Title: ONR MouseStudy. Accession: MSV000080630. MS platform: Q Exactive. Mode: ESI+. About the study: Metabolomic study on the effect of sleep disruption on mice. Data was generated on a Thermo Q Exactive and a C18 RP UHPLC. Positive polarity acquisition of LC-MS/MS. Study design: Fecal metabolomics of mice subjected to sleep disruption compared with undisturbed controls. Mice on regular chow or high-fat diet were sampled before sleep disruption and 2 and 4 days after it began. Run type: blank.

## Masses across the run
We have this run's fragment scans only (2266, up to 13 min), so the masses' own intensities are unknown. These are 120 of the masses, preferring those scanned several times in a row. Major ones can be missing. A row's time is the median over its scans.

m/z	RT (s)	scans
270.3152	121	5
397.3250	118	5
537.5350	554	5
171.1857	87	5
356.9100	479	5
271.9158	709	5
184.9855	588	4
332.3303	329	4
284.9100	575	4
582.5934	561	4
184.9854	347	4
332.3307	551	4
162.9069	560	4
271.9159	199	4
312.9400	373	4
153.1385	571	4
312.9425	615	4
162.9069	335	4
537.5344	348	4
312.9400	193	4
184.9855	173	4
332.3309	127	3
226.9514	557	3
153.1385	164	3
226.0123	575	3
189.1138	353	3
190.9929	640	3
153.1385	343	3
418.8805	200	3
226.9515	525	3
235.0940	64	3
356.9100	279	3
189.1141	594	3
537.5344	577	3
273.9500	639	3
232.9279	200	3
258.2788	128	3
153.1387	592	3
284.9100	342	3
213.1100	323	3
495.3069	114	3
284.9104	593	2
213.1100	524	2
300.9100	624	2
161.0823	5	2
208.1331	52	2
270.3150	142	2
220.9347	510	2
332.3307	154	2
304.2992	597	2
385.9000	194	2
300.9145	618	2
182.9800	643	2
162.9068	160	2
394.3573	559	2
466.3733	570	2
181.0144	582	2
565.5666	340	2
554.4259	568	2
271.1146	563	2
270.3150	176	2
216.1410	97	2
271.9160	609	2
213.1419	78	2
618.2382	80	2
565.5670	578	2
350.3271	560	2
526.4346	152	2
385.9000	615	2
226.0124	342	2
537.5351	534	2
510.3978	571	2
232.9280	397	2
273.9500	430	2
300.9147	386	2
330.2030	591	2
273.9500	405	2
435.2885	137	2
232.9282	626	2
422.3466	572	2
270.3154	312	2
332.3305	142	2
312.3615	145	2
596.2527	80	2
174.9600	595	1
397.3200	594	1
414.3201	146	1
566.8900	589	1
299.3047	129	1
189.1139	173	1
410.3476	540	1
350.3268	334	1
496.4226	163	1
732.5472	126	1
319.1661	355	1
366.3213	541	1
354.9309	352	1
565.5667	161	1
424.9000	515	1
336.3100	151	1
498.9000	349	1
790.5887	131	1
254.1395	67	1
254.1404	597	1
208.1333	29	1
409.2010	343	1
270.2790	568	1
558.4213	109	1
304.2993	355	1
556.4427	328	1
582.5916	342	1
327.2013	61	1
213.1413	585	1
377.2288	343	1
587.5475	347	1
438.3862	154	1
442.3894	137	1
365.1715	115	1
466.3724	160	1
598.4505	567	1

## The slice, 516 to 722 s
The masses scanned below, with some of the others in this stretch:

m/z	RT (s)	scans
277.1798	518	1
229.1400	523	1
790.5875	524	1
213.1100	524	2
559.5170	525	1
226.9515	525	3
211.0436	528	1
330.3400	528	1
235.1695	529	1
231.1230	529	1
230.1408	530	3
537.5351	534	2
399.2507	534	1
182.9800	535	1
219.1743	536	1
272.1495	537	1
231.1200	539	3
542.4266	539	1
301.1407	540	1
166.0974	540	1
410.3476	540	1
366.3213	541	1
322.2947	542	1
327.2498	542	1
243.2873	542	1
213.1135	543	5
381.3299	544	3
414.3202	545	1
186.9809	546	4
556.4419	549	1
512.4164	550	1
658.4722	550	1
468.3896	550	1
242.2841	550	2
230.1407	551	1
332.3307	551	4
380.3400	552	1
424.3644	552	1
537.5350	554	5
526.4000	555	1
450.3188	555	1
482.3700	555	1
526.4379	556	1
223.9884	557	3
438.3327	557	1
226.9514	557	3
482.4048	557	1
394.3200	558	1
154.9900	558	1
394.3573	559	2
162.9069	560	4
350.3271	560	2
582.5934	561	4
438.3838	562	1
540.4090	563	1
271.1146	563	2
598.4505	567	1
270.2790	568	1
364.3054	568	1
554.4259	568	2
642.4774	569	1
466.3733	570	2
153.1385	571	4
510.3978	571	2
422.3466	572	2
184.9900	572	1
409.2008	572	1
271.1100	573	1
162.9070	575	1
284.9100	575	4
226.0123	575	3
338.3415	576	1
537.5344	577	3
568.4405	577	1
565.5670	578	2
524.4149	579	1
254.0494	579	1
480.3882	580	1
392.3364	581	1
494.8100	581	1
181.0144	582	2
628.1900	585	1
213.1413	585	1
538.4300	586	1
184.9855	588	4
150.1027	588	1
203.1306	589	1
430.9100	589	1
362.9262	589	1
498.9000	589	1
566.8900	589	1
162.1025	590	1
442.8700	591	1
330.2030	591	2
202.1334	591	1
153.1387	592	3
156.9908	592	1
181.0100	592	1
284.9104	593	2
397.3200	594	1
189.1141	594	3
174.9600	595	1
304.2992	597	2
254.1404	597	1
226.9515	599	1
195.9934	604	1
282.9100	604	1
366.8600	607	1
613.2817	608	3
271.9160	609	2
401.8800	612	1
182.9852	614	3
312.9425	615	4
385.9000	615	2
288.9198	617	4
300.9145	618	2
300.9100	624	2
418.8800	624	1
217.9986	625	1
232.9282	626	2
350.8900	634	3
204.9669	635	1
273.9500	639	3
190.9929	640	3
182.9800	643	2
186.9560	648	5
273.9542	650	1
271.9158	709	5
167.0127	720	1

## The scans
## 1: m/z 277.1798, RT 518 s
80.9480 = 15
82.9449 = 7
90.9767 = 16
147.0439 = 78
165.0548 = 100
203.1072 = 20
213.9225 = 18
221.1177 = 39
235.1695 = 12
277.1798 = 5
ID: [M+H]+ of C17H24O3; a weak lead is 3,5-Di-tert-butyl-4-hydroxycinnamic acid, (E)-, CC(C)(C)c1cc(C=CC(=O)O)cc(C(C)(C)C)c1O or something close to it. Likely class: Cinnamic acids and derivatives.
Candidates for C17H24O3 [M+H]+, with the chance of each: 3,5-Di-tert-butyl-4-hydroxycinnamic acid, (E)-, CC(C)(C)c1cc(C=CC(=O)O)cc(C(C)(C)C)c1O: 39%; 6,8-ditert-butyl-2-hydroxy-2,3-dihydrochromen-4-one, CC(C)(C)c1cc2c(c(C(C)(C)C)c1)OC(O)CC2=O: 4%; something else: 57%
Annotated peaks: m/z 147.0439 C9H7O2+; m/z 165.0548 C9H9O3+; m/z 203.1072 C13H15O2+; m/z 221.1177 C13H17O3+; m/z 235.1695 C15H23O2+; m/z 277.1798 C17H25O3+ precursor

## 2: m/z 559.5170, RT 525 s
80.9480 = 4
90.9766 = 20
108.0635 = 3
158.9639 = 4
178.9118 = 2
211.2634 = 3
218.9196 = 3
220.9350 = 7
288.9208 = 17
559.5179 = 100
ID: Reads as inorganic or metal-containing ion.

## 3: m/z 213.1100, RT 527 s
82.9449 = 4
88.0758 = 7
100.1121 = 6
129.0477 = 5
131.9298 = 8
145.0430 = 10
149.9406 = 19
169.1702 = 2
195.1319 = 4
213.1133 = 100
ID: Reads as inorganic or metal-containing ion. This scan alone may not settle the call.

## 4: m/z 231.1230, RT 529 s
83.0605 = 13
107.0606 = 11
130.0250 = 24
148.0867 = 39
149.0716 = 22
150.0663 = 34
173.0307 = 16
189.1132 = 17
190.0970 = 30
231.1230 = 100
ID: Best ion formula, uncertain: C12H15N4O+. This scan alone may not settle the call.
Annotated peaks: m/z 83.0605 C4H7N2+; m/z 107.0606 C6H7N2+; m/z 148.0867 C8H10N3+; m/z 149.0716 C8H9N2O+; m/z 150.0663 C7H8N3O+; m/z 189.1132 C10H13N4+; m/z 190.0970 C10H12N3O+; m/z 231.1230 C12H15N4O+ precursor

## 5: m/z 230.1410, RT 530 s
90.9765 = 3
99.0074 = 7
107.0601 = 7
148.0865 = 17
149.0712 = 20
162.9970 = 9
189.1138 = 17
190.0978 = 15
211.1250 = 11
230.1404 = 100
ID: Best ion formula, uncertain: C12H16N5+.

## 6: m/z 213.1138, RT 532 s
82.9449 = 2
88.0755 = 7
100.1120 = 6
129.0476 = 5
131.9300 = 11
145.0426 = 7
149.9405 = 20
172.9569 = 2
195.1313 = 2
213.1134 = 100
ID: Best ion formula, uncertain: C12H13N4+. Another ion of the same compound would help confirm this.

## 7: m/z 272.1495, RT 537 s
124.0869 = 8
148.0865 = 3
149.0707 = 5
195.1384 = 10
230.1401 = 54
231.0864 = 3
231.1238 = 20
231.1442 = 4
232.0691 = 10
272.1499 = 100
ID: Best ion formula, uncertain: C14H18N5O+. Another ion of the same compound would help confirm this.
Annotated peaks: m/z 124.0869 C6H10N3+; m/z 148.0865 C8H10N3+; m/z 149.0707 C8H9N2O+; m/z 230.1401 C12H16N5+; m/z 231.1238 C12H15N4O+; m/z 272.1499 C14H18N5O+ precursor

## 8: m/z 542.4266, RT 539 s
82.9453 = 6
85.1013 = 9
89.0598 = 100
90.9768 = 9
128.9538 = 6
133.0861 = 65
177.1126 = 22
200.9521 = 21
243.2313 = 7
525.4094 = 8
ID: [M+NH4]+ of C27H56O9; a weak lead is CCCCCCCCCCCOCCOCCOCCOCCOCCOCCOCCOCCO or something close to it. Likely class: Organooxygen compounds.
Candidates for C27H56O9 [M+NH4]+, with the chance of each: CCCCCCCCCCCOCCOCCOCCOCCOCCOCCOCCOCCO: 35%; something else: 65%
Annotated peaks: m/z 85.1013 C6H13+; m/z 89.0598 C4H9O2+; m/z 133.0861 C6H13O3+; m/z 177.1126 C8H17O4+; m/z 243.2313 C15H31O2+

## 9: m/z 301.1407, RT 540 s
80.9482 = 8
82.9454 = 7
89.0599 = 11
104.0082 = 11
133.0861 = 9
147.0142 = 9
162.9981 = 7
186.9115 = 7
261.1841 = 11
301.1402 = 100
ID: Best ion formula, uncertain: C13H21N2O6+. The call may need more than this one scan.

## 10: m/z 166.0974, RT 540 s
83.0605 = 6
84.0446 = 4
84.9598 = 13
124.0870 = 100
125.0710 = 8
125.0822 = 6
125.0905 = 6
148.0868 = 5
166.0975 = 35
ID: Ion C8H12N3O+, likely [M+H]+ of C8H11N3O; structure open.
Candidates for C8H11N3O [M+H]+, with the chance of each: N-(2,5-dimethylpyrimidin-4-yl)acetamide, CC(=O)Nc1nc(C)ncc1C (in silico): 9%; CC(=O)Nc1cnc(C)nc1C (in silico): 4%; CC(=O)Nc1nc(C)cnc1C (in silico): 4%; something else: 83%
Annotated peaks: m/z 83.0605 C4H7N2+; m/z 124.0870 C6H10N3+; m/z 125.0710 C6H9N2O+; m/z 148.0868 C8H10N3+; m/z 166.0975 C8H12N3O+ precursor

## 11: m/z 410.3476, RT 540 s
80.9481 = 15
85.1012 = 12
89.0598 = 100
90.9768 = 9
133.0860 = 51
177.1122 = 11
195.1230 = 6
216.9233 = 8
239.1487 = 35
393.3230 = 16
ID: [M+NH4]+ of C21H44O6; a weak lead is 2-[2-[2-[2-(2-undecoxyethoxy)ethoxy]ethoxy]ethoxy]ethanol, CCCCCCCCCCCOCCOCCOCCOCCOCCO or something close to it. Likely class: Organooxygen compounds.
Candidates for C21H44O6 [M+NH4]+, with the chance of each: 2-[2-[2-[2-(2-undecoxyethoxy)ethoxy]ethoxy]ethoxy]ethanol, CCCCCCCCCCCOCCOCCOCCOCCOCCO: 38%; CC(C)CCCCCCCCOCCOCCOCCOCCOCCO: 5%; something else: 57%
Annotated peaks: m/z 85.1012 C6H13+; m/z 195.1230 C8H19O5+; m/z 239.1487 C10H23O6+; m/z 393.3230 C21H45O6+

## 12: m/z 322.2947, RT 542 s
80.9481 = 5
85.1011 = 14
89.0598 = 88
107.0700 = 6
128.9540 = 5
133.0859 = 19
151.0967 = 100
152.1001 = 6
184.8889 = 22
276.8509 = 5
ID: [M+NH4]+ of C17H36O4; a weak lead is 2-[2-(2-undecoxyethoxy)ethoxy]ethanol, CCCCCCCCCCCOCCOCCOCCO or something close to it. Likely class: Organooxygen compounds.
Candidates for C17H36O4 [M+NH4]+, with the chance of each: 2-[2-(2-undecoxyethoxy)ethoxy]ethanol, CCCCCCCCCCCOCCOCCOCCO: 39%; 2-[2-[2-(9-methyldecoxy)ethoxy]ethoxy]ethanol, CC(C)CCCCCCCCOCCOCCOCCO: 7%; something else: 54%
Annotated peaks: m/z 85.1011 C6H13+; m/z 107.0700 C4H11O3+; m/z 151.0967 C6H15O4+

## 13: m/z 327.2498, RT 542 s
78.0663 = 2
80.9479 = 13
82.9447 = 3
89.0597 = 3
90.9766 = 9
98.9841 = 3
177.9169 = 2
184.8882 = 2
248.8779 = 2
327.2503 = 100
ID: Elutes with scan 12, and together they fit one molecule, C17H36O4, as [M+NH4]+ there and [M+Na]+ here. So this ion is probably C17H36NaO4+.

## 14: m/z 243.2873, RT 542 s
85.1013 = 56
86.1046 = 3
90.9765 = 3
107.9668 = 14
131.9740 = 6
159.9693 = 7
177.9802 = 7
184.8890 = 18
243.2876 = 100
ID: Composition C16H36N+; not identified further. The selected precursor is its M+1 isotope peak.

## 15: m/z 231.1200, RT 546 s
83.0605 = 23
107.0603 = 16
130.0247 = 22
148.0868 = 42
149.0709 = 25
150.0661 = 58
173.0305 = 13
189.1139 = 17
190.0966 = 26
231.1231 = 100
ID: No formula scored well. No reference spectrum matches.

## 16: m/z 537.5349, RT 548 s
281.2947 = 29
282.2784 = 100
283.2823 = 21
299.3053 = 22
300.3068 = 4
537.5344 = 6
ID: [M+H]+ of C34H68N2O2; a weak lead is N-[2-(hexadecanoylamino)ethyl]hexadecanamide, CCCCCCCCCCCCCCCC(=O)NCCNC(=O)CCCCCCCCCCCCCCC or something close to it. Likely class: Fatty Acyls.
Candidates for C34H68N2O2 [M+H]+, with the chance of each: N-[2-(hexadecanoylamino)ethyl]hexadecanamide, CCCCCCCCCCCCCCCC(=O)NCCNC(=O)CCCCCCCCCCCCCCC: 49%; something else: 51%
Annotated peaks: m/z 281.2947 C18H37N2+; m/z 282.2784 C18H36NO+; m/z 299.3053 C18H39N2O+; m/z 537.5344 C34H69N2O2+ precursor

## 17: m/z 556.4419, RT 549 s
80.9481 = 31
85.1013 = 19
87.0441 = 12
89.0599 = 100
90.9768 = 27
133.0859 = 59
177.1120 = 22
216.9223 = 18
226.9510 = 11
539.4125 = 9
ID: No formula scored well. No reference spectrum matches.

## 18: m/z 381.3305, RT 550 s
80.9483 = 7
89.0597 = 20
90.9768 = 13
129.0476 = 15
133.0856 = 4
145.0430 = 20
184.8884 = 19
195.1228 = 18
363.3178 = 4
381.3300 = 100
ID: No formula scored well. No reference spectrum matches.

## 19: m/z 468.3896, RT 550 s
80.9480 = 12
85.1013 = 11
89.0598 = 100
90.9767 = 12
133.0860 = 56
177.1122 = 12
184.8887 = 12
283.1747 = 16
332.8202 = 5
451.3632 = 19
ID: Ion C24H54NO7+, likely [M+NH4]+ of C24H50O7; structure open. Likely class: Organooxygen compounds.
Candidates for C24H50O7 [M+NH4]+, with the chance of each: Hexaethylene glycol monododecyl ether, CCCCCCCCCCCCOCCOCCOCCOCCOCCOCCO: 14%; CCCCCCCCCCC(C)OCCOCCOCCOCCOCCOCCO (in silico): 10%; CC(C)CC(C)CC(CC(C)C)OCCOCCOCCOCCOCCOCCO: 5%; something else: 71%
Annotated peaks: m/z 85.1013 C6H13+; m/z 283.1747 C12H27O7+; m/z 451.3632 C24H51O7+

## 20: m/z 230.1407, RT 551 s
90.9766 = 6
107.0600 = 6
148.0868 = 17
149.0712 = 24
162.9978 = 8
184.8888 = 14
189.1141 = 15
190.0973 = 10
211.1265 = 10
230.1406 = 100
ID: Best ion formula, uncertain: C12H16N5+.

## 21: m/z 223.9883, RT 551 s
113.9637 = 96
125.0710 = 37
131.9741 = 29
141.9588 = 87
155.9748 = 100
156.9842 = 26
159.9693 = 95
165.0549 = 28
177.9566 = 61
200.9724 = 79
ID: Reads as inorganic or metal-containing ion.

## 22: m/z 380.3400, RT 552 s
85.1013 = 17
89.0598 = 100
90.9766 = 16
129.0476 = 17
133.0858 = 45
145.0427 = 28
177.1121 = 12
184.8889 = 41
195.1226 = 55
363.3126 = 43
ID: Likely 3,6,9,12-Tetraoxatetracosan-1-ol, CCCCCCCCCCCCOCCOCCOCCOCCO or a close isomer (C20H42O5, [M+NH4]+). Likely class: Organooxygen compounds.
Candidates for C20H42O5 [M+NH4]+, with the chance of each: 3,6,9,12-Tetraoxatetracosan-1-ol, CCCCCCCCCCCCOCCOCCOCCOCCO: 40%; something else: 60%
Annotated peaks: m/z 85.1013 C6H13+; m/z 195.1226 C8H19O5+; m/z 363.3126 C20H43O5+

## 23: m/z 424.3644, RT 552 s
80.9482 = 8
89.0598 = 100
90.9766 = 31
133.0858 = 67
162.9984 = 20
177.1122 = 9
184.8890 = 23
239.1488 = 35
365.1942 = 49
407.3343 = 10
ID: Likely Laureth-5, CCCCCCCCCCCCOCCOCCOCCOCCOCCO or a close isomer (C22H46O6, [M+NH4]+). Likely class: Organooxygen compounds.
Candidates for C22H46O6 [M+NH4]+, with the chance of each: Laureth-5, CCCCCCCCCCCCOCCOCCOCCOCCOCCO: 24%; CCCCCCCCCCC(C)OCCOCCOCCOCCOCCO: 14%; CCCCCCCCCC(CC)OCCOCCOCCOCCOCCO: 11%; something else: 51%
Annotated peaks: m/z 239.1488 C10H23O6+; m/z 407.3343 C22H47O6+

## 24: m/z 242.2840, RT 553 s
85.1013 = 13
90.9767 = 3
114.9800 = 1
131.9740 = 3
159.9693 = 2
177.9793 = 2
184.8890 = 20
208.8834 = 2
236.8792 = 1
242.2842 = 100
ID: Composition C16H36N+; not identified further.

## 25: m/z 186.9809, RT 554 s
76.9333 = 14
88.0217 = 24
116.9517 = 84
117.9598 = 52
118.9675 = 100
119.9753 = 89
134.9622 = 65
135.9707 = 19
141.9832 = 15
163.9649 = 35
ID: Reads as inorganic or metal-containing ion.

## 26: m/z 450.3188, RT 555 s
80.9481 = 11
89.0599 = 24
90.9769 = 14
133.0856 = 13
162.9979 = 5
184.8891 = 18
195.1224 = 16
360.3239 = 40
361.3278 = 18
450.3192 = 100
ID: Ion C24H45NNaO5+, likely [M+Na]+ of C24H45NO5; structure open.
Candidates for C24H45NO5 [M+Na]+, with the chance of each: 2-(icosanoylamino)butanedioic acid, CCCCCCCCCCCCCCCCCCCC(=O)NC(CC(=O)O)C(=O)O (in silico): 15%; something else: 85%
Annotated peaks: m/z 195.1224 C8H19O5+; m/z 450.3192 C24H45NNaO5+ precursor

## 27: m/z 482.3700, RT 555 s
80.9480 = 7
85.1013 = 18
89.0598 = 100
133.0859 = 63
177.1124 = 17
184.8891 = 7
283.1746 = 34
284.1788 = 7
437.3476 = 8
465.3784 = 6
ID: Ion C24H52NO8+, likely [M+NH4]+ of C24H48O8; structure open. Likely class: Carboxylic acids and derivatives.
Annotated peaks: m/z 85.1013 C6H13+; m/z 89.0598 C4H9O2+; m/z 133.0859 C6H13O3+; m/z 177.1124 C8H17O4+; m/z 283.1746 C12H27O7+; m/z 437.3476 C23H49O7+

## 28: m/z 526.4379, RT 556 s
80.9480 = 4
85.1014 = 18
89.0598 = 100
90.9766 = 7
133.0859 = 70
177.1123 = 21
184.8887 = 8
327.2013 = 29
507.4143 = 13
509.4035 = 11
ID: No formula scored well. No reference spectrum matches.

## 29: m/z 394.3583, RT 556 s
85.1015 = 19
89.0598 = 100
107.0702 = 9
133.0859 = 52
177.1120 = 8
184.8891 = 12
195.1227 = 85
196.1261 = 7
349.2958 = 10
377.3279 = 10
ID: No formula scored well. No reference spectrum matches.

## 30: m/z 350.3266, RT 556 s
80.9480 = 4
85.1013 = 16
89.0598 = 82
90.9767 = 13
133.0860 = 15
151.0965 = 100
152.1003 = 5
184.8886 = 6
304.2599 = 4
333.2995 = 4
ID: [M+NH4]+ of C19H40O4; a weak lead is 2-[2-(2-tridecoxyethoxy)ethoxy]ethanol, CCCCCCCCCCCCCOCCOCCOCCO or something close to it.
Candidates for C19H40O4 [M+NH4]+, with the chance of each: 2-[2-(2-tridecoxyethoxy)ethoxy]ethanol, CCCCCCCCCCCCCOCCOCCOCCO: 31%; 2-[2-(2-tridecan-2-yloxyethoxy)ethoxy]ethanol, CCCCCCCCCCCC(C)OCCOCCOCCO: 9%; something else: 60%
Annotated peaks: m/z 85.1013 C6H13+; m/z 151.0965 C6H15O4+; m/z 333.2995 C19H41O4+

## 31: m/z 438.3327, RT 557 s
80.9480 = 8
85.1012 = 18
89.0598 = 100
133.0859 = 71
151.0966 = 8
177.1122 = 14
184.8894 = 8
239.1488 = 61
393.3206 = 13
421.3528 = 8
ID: No formula scored well. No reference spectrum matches.

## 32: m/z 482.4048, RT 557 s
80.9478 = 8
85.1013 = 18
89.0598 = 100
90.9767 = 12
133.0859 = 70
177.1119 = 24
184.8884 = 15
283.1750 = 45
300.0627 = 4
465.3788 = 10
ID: Ion C25H56NO7+, likely [M+NH4]+ of C25H52O7; structure open. Likely class: Organooxygen compounds.
Candidates for C25H52O7 [M+NH4]+, with the chance of each: CCCCCCCCCCCCCOCCOCCOCCOCCOCCOCCO: 28%; CCCCCCCCCCCC(C)OCCOCCOCCOCCOCCOCCO (in silico): 6%; something else: 66%
Annotated peaks: m/z 85.1013 C6H13+; m/z 283.1750 C12H27O7+; m/z 465.3788 C25H53O7+

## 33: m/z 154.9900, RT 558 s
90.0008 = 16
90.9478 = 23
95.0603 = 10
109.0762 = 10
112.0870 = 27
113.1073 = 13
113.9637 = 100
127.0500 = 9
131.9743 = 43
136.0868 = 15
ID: Probably not a sample metabolite as such: iron adduct ion, FeC4H7N2O+.

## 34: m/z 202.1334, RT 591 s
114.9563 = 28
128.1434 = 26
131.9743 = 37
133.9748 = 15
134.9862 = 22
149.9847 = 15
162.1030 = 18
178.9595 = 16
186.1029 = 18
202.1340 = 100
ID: Best ion formula, uncertain: C12H16N3+. The call may need more than this one scan.

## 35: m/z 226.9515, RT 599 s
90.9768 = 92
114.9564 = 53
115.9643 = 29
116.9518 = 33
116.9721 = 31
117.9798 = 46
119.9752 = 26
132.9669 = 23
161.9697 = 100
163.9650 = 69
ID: Reads as salt cluster ion.

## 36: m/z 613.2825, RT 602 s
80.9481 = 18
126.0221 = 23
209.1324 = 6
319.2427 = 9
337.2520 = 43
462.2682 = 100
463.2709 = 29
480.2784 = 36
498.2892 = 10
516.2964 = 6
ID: [M+NH4]+ of C26H45NO10S2; a weak lead is 3-Sulfocholyltaurine, CC(CCC(=O)NCCS(=O)(=O)O)C1CCC2C3C(O)CC4CC(OS(=O)(=O)O)CCC4(C)C3CC(O)C12C or something close to it. Likely class: Steroids and steroid derivatives.
Candidates for C26H45NO10S2 [M+NH4]+, with the chance of each: 3-Sulfocholyltaurine, CC(CCC(=O)NCCS(=O)(=O)O)C1CCC2C3C(O)CC4CC(OS(=O)(=O)O)CCC4(C)C3CC(O)C12C: 14%; CC(CCC(=O)NCCS(=O)(=O)O)C1CCC2C3C(OS(=O)(=O)O)CC4CC(O)CCC4(C)C3CC(O)C12C: 14%; CC(CCC(=O)NCCS(=O)(=O)O)C1CCC2C3C(O)CC4CC(O)CCC4(C)C3CC(OS(=O)(=O)O)C12C (in silico): 3%; something else: 69%
Annotated peaks: m/z 126.0221 C2H8NO3S+; m/z 498.2892 C23H48NO6S2+

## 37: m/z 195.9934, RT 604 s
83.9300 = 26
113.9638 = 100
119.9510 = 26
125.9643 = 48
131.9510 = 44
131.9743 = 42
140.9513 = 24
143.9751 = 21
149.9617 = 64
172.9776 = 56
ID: Reads as inorganic or metal-containing ion.

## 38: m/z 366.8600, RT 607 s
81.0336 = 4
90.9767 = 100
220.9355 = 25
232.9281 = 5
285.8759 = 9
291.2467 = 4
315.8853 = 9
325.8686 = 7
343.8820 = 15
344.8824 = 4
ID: Reads as inorganic or metal-containing ion.

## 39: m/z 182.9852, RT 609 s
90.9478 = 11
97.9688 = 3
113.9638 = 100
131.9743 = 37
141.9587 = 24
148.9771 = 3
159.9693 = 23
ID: Reads as inorganic or metal-containing ion.

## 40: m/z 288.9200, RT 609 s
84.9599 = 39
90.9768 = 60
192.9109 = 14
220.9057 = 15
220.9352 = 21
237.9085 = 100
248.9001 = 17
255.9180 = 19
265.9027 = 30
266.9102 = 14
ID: Reads as inorganic or metal-containing ion.

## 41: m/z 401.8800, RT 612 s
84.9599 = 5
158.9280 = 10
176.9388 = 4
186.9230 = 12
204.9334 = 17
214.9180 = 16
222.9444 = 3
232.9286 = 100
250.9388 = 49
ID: Reads as inorganic or metal-containing ion.

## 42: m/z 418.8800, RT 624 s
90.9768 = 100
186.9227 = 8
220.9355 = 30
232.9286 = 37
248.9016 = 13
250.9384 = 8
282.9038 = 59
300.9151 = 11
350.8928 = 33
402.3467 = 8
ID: Reads as inorganic or metal-containing ion.

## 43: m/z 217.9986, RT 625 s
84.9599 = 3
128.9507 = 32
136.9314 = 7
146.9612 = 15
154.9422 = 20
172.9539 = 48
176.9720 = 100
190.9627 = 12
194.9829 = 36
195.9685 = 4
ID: Reads as inorganic or metal-containing ion.

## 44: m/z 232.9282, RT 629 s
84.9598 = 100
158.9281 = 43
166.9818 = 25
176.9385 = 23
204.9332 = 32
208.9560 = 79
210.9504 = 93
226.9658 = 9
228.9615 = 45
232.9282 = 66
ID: Reads as inorganic or metal-containing ion.

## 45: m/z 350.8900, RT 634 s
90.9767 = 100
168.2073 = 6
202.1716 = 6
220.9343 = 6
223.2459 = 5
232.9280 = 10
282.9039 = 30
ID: Reads as inorganic or metal-containing ion.

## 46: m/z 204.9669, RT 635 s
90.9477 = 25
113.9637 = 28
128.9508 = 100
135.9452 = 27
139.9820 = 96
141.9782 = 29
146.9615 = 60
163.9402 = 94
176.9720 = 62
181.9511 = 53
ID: Reads as inorganic or metal-containing ion.

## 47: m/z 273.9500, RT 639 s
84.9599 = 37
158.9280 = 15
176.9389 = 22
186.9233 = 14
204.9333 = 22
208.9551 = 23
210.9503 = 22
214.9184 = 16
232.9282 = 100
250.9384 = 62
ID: Reads as inorganic or metal-containing ion.

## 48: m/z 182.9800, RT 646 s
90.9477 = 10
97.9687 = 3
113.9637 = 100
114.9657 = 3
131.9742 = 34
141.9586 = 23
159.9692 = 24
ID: Reads as inorganic or metal-containing ion.

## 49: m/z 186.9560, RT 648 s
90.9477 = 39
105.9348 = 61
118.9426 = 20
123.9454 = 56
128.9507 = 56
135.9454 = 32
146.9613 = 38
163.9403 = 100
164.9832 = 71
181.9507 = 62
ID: Reads as inorganic or metal-containing ion.

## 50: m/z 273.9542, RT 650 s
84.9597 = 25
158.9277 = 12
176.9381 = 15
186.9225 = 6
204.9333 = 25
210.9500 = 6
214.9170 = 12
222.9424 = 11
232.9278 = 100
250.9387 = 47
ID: Reads as inorganic or metal-containing ion.

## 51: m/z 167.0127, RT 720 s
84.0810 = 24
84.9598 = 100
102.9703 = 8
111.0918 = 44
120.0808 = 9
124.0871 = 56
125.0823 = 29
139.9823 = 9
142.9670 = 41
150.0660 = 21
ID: No formula scored well. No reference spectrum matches.

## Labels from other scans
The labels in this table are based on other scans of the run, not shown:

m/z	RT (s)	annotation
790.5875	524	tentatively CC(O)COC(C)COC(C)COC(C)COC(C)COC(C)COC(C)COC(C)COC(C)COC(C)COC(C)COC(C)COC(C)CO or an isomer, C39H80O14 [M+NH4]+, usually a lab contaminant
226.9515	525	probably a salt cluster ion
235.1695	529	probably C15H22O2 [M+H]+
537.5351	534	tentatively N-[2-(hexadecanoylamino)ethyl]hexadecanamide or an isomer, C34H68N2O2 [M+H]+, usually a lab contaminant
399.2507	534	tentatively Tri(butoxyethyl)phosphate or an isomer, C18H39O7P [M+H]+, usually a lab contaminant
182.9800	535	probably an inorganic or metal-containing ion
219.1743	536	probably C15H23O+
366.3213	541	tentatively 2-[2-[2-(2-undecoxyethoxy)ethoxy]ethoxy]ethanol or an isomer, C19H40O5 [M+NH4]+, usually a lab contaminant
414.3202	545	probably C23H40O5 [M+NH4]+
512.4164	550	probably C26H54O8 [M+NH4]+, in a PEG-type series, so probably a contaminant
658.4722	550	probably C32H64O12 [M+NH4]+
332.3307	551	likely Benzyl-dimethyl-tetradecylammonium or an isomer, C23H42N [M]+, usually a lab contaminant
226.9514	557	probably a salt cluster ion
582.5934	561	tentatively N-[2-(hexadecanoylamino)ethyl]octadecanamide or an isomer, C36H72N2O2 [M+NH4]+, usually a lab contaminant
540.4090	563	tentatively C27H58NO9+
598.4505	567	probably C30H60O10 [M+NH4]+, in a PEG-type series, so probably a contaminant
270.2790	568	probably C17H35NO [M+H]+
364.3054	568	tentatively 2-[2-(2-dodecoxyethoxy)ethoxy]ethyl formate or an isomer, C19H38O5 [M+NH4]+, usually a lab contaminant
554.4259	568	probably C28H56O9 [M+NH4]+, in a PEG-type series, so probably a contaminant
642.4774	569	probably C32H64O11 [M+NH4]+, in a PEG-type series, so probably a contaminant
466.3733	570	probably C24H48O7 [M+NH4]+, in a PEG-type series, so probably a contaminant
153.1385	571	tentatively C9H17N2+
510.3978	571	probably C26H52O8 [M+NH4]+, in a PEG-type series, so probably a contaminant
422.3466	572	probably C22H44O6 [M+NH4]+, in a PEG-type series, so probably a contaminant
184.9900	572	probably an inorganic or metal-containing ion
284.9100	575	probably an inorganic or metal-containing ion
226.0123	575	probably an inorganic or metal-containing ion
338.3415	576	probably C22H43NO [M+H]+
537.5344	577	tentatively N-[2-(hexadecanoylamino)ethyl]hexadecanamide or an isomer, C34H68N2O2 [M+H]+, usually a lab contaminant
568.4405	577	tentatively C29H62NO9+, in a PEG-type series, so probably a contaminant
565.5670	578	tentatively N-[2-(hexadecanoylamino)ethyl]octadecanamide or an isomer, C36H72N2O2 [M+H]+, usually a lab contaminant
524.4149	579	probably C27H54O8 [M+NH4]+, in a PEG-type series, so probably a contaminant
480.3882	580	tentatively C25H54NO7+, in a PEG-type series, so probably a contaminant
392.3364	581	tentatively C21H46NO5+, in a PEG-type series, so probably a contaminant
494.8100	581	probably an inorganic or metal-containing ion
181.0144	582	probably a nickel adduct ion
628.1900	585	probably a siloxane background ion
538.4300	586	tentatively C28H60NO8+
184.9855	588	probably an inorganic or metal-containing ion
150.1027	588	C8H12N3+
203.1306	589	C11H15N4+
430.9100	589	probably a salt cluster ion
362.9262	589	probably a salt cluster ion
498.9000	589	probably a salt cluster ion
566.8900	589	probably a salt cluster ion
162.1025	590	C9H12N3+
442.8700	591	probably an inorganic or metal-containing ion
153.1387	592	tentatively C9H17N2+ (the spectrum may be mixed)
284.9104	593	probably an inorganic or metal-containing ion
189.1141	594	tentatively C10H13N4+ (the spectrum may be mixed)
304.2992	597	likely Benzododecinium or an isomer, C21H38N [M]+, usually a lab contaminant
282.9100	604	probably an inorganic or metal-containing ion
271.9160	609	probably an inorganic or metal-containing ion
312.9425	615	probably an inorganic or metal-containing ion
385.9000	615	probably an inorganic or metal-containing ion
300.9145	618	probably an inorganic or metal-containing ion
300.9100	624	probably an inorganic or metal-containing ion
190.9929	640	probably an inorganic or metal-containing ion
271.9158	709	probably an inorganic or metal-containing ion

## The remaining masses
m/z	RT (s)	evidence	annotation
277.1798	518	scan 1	tentatively 3,5-Di-tert-butyl-4-hydroxycinnamic acid, (E)- or an isomer, C17H24O3 [M+H]+, usually a lab contaminant
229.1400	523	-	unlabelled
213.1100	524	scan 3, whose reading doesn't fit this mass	unlabelled
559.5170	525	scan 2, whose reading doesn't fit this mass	unlabelled
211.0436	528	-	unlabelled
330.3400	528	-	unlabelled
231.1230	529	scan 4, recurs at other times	tentatively C12H15N4O+ (perhaps background, or a peak's tail)
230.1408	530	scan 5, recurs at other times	tentatively C12H16N5+ (perhaps background, or a peak's tail)
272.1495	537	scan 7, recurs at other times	tentatively C14H18N5O+ (perhaps background, or a peak's tail)
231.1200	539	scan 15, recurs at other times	unlabelled (perhaps background, or a peak's tail)
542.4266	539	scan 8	tentatively CCCCCCCCCCCOCCOCCOCCOCCOCCOCCOCCOCCO or an isomer, C27H56O9 [M+NH4]+, usually a lab contaminant
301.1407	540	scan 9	tentatively C13H21N2O6+
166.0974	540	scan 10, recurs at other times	probably C8H11N3O [M+H]+ (perhaps background, or a peak's tail)
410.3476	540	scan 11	tentatively 2-[2-[2-[2-(2-undecoxyethoxy)ethoxy]ethoxy]ethoxy]ethanol or an isomer, C21H44O6 [M+NH4]+, usually a lab contaminant
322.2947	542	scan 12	tentatively 2-[2-(2-undecoxyethoxy)ethoxy]ethanol or an isomer, C17H36O4 [M+NH4]+, usually a lab contaminant
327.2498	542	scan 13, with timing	probably [M+Na]+ of the molecule that gives 322.2947 (tentatively 2-[2-(2-undecoxyethoxy)ethoxy]ethanol or an isomer), usually a lab contaminant
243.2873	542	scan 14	perhaps an isotope peak of C16H36N+
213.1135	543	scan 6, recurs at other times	tentatively C12H13N4+ (perhaps background, or a peak's tail)
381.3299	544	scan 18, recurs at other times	unlabelled (perhaps background, or a peak's tail)
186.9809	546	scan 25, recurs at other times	probably an inorganic or metal-containing ion (perhaps background, or a peak's tail)
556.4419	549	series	probably a PEG-type polymer or detergent, one of a series 44.026 Da apart in neutral mass
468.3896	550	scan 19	probably C24H50O7 [M+NH4]+, in a PEG-type series, so probably a contaminant
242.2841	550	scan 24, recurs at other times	probably C16H36N+ (perhaps background, or a peak's tail)
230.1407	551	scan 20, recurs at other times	tentatively C12H16N5+ (perhaps background, or a peak's tail)
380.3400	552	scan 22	likely 3,6,9,12-Tetraoxatetracosan-1-ol or an isomer, C20H42O5 [M+NH4]+, usually a lab contaminant
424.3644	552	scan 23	likely Laureth-5 or an isomer, C22H46O6 [M+NH4]+, usually a lab contaminant
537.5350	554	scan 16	tentatively N-[2-(hexadecanoylamino)ethyl]hexadecanamide or an isomer, C34H68N2O2 [M+H]+, usually a lab contaminant
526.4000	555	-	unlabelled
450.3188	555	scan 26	probably C24H45NO5 [M+Na]+
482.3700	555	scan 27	probably C24H48O8 [M+NH4]+
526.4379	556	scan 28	unlabelled
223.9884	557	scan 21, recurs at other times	probably an inorganic or metal-containing ion (perhaps background, or a peak's tail)
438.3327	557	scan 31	unlabelled
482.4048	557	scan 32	probably C25H52O7 [M+NH4]+
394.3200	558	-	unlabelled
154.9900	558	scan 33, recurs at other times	probably an iron adduct ion (perhaps background, or a peak's tail)
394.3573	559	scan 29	unlabelled
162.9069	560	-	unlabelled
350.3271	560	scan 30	tentatively 2-[2-(2-tridecoxyethoxy)ethoxy]ethanol or an isomer, C19H40O4 [M+NH4]+, usually a lab contaminant
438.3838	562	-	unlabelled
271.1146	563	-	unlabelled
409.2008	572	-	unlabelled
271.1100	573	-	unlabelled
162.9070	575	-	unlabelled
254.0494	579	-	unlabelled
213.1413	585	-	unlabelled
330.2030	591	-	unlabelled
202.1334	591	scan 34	tentatively C12H16N3+
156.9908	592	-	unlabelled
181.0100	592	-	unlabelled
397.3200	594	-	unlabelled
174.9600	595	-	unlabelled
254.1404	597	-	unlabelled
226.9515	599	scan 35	probably a salt cluster ion
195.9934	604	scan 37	probably an inorganic or metal-containing ion
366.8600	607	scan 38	probably an inorganic or metal-containing ion
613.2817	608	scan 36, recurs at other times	tentatively 3-Sulfocholyltaurine or an isomer, C26H45NO10S2 [M+NH4]+ (perhaps background, or a peak's tail)
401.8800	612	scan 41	probably an inorganic or metal-containing ion
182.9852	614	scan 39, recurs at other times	probably an inorganic or metal-containing ion (perhaps background, or a peak's tail)
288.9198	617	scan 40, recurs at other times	probably an inorganic or metal-containing ion (perhaps background, or a peak's tail)
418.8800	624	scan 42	probably an inorganic or metal-containing ion
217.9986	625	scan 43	probably an inorganic or metal-containing ion
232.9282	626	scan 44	probably an inorganic or metal-containing ion
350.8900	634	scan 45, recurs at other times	probably an inorganic or metal-containing ion (perhaps background, or a peak's tail)
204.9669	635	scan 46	probably an inorganic or metal-containing ion
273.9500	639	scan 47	probably an inorganic or metal-containing ion
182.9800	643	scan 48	probably an inorganic or metal-containing ion
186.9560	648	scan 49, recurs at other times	probably an inorganic or metal-containing ion (perhaps background, or a peak's tail)
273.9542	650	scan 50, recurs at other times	probably an inorganic or metal-containing ion (perhaps background, or a peak's tail)
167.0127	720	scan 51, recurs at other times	unlabelled (perhaps background, or a peak's tail)

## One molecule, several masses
- At 542 s, 2 masses probably come from one molecule, tentatively 2-[2-(2-undecoxyethoxy)ethoxy]ethanol or an isomer (C17H36O4), usually a lab contaminant: 322.2947 [M+NH4]+ and 327.2498 [M+Na]+.